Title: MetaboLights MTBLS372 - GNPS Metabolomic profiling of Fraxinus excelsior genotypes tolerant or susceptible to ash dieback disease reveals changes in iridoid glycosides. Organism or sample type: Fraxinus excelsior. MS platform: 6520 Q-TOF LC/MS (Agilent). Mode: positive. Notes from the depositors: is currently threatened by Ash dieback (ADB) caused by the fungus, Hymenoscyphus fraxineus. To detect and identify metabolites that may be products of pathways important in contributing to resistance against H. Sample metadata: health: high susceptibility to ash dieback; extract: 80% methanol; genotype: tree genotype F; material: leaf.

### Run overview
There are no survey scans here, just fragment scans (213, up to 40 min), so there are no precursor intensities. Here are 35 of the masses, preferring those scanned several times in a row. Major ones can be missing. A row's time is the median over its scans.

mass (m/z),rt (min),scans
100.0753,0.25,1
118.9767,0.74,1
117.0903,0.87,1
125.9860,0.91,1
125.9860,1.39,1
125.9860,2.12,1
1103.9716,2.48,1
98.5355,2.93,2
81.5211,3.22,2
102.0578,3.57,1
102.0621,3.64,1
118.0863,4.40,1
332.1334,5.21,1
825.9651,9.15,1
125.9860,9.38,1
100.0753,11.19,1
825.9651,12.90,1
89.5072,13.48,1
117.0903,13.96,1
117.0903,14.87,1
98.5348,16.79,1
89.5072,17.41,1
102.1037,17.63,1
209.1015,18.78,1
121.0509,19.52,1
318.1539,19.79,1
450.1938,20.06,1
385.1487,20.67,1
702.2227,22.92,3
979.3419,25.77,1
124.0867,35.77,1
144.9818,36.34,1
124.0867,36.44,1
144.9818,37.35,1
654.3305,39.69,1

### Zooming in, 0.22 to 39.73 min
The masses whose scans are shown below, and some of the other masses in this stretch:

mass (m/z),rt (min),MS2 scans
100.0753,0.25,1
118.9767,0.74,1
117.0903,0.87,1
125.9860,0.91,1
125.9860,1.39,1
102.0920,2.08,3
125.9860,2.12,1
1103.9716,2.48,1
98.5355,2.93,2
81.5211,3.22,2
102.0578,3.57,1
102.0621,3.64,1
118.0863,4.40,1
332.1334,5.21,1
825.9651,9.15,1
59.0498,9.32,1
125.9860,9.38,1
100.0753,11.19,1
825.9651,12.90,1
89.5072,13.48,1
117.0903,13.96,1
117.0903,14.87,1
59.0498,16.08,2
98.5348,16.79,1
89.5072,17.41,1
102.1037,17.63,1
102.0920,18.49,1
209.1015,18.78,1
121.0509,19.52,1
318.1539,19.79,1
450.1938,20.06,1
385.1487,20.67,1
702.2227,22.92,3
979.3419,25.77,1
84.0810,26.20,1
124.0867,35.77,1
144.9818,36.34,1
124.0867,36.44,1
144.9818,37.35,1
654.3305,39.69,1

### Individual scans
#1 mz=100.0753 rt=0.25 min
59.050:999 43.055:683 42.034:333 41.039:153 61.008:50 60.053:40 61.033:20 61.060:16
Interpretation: Fragments: 59.050 C3H7O+, 43.055 C3H7+, 42.034 C2H4N+, 41.039 C3H5+. The ion is C5H10NO+.

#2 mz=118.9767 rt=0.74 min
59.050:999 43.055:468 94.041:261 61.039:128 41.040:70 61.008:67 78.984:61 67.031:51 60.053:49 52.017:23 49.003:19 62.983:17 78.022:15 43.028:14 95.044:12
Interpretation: No formula scored well. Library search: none.

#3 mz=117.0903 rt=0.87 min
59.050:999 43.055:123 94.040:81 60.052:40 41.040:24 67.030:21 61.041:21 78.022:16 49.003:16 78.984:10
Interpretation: Assigned product ions: 59.050 C3H7O+, 43.055 C3H7+. The ion is C6H13O2+.

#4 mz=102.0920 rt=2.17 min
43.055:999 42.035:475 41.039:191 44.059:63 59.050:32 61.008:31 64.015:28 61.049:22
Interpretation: The ion is C5H12NO+. This ion alone may not settle the call.

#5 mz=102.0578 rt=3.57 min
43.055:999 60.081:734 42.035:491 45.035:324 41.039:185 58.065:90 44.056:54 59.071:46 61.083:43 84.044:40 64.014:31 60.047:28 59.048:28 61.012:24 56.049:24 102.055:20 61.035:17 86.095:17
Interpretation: By mass alone: 42.035 C2H4N+. No formula scored well. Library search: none.

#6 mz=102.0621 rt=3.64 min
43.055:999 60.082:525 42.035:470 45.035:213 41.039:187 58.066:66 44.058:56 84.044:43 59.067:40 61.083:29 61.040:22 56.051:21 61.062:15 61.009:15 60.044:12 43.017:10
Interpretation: No formula scored well. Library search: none.

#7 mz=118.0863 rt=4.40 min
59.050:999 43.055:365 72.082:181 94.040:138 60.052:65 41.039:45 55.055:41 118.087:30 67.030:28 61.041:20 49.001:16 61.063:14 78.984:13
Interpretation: Fragment formulas: 72.082 C4H10N+, 59.050 C3H7O+, 55.055 C4H7+, 43.055 C3H7+, 41.039 C3H5+. The ion is C5H12NO2+.

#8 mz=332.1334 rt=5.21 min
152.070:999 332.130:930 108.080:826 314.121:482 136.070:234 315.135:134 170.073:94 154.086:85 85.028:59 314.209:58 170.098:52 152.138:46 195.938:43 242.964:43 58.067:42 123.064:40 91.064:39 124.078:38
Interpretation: Mass differences fit H2O to 314.121, C6H12O6 to 152.070. Tentative formulas, best first: C14H22NO8+, score 0.95. If right, neutral C14H21NO8, [M+H]+. If C14H22NO8+: fragment formulas: 314.121 C14H20NO7+, 154.086 C8H12NO2+, 152.070 C8H10NO2+, 108.080 C7H10N+. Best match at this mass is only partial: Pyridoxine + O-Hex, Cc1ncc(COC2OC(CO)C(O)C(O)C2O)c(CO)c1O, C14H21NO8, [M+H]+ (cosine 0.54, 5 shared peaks).

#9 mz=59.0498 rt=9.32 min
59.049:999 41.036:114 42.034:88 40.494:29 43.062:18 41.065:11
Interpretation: Ion formula probably C3H7O+.

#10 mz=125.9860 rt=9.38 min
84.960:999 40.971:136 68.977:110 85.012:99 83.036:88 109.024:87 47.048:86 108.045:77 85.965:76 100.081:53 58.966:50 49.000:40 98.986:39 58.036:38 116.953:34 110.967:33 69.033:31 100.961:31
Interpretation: No formula scored well. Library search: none.

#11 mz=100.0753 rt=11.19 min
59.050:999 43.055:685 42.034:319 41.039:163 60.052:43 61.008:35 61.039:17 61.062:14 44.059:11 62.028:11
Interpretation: Assigned product ions: 59.050 C3H7O+, 43.055 C3H7+, 42.034 C2H4N+, 41.039 C3H5+. The ion is C5H10NO+.

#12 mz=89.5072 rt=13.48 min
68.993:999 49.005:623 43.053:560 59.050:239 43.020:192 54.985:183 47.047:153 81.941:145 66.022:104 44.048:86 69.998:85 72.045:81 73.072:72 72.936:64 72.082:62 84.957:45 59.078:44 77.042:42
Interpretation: No formula scored well. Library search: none.

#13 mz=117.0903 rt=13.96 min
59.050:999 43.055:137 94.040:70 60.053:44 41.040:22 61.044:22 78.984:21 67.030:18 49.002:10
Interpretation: Assigned ions: 59.050 C3H7O+, 43.055 C3H7+. The ion is C6H13O2+.

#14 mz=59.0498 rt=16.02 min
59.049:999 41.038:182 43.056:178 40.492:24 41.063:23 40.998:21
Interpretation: Mass differences fit H2O to 41.038. Ion formula probably C3H7O+.

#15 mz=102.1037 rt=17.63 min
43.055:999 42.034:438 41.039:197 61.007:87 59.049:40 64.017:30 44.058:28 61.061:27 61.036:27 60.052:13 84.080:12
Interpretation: Fragments: 43.055 C3H7+, 42.034 C2H4N+, 41.039 C3H5+. Ion formula probably C4H12N3+.

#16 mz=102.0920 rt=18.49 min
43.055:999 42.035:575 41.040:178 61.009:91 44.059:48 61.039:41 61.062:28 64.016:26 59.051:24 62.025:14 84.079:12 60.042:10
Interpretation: The ion is C5H12NO+. This ion alone may not settle the call.

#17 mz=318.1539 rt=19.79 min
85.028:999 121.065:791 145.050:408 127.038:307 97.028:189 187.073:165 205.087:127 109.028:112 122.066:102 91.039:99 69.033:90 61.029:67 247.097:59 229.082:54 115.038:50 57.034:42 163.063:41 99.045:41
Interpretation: Assigned ions: 205.087 C12H13O3+, 187.073 C12H11O2+, 127.038 C6H7O3+, 121.065 C8H9O+, 97.028 C5H5O2+, 85.028 C4H5O2+. Putatively Salidroside (C14H20O7, [M+NH4]+): OCC1OC(OCCc2ccc(O)cc2)C(O)C(O)C1O Alternative with the same formula: 2-[4-(2-hydroxyethyl)phenoxy]-6-(hydroxymethyl)oxane-3,4,5-triol (OCCc1ccc(OC2OC(CO)C(O)C(O)C2O)cc1).

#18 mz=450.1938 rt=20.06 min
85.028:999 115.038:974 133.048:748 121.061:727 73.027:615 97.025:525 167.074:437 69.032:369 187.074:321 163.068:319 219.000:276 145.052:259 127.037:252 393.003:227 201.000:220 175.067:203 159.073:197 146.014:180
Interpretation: By mass alone: 115.038 C5H7O3+, 85.028 C4H5O2+, 73.027 C3H5O2+. No formula scored well. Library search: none.

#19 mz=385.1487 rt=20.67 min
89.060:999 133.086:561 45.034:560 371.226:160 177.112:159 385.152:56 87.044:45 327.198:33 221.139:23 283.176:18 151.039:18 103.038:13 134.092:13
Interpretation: Tentative formulas, best first: C18H25O9+, score 0.80. If right, neutral C18H24O9, [M+H]+. If C18H25O9+: assigned product ions: 177.112 C8H17O4+, 133.086 C6H13O3+, 89.060 C4H9O2+, 45.034 C2H5O+. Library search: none.

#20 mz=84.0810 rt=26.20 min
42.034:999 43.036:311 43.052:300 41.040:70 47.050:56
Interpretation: Mass differences fit C3H6 to 42.034. Ion formula probably C5H10N+. This ion alone may not settle the call.

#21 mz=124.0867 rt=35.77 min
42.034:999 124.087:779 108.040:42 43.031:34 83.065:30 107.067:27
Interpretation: Ion C6H10N3+, likely [M+H]+ of C6H9N3; structure open.
Chance of each structure for C6H9N3 [M+H]+: benzene-1,3,5-triamine, Nc1cc(N)cc(N)c1 0.33 | 3,3'-Iminobispropanenitrile, N#CCCNCCC#N 0.08 | benzene-1,2,4-triamine, Nc1ccc(N)c(N)c1 0.05 | 2-amino-4,6-dimethylpyrimidine, Cc1cc(C)nc(N)n1 0.04 | none of these 0.50

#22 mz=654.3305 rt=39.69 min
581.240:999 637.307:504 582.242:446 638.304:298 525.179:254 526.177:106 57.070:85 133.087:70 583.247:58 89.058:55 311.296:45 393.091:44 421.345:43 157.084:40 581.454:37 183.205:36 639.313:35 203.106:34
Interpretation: Ion formula probably C33H54NO8P2+. The call may need more than this one scan.
Chance of each structure for C33H50O8P2 [M+NH4]+: CC(C)(C)c1ccc(OP2(=O)OCC3(CO2)COP(=O)(Oc2ccc(C(C)(C)C)cc2C(C)(C)C)OC3)c(C(C)(C)C)c1 0.34 | none of these 0.66

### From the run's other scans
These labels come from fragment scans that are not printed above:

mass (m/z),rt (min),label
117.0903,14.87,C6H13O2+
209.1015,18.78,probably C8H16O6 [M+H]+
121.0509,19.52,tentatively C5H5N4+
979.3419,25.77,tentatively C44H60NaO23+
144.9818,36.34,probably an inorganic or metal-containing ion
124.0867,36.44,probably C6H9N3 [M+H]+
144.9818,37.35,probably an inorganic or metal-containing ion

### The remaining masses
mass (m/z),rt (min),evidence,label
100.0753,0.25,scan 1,C5H10NO+
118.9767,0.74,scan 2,no label
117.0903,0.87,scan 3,C6H13O2+
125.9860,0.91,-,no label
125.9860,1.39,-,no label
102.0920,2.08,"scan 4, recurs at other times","probably C5H12NO+ (perhaps background, or a peak's tail)"
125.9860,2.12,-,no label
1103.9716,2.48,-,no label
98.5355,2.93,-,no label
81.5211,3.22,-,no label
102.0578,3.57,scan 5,no label
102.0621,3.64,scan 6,no label
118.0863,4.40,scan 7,C5H12NO2+
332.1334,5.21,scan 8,no label
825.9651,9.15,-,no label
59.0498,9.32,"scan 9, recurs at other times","tentatively C3H7O+ (perhaps background, or a peak's tail)"
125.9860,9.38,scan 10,no label
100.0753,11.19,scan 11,C5H10NO+
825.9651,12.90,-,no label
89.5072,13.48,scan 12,no label
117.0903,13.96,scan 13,C6H13O2+
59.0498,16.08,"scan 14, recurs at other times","tentatively C3H7O+ (perhaps background, or a peak's tail)"
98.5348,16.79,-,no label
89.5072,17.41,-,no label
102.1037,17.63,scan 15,tentatively C4H12N3+
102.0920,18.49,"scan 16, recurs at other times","probably C5H12NO+ (perhaps background, or a peak's tail)"
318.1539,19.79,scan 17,"putatively Salidroside or an isomer, C14H20O7 [M+NH4]+"
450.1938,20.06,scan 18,no label
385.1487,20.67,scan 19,no label
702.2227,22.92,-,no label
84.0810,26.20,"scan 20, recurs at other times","tentatively C5H10N+ (perhaps background, or a peak's tail)"
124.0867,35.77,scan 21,probably C6H9N3 [M+H]+
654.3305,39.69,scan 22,tentatively C33H54NO8P2+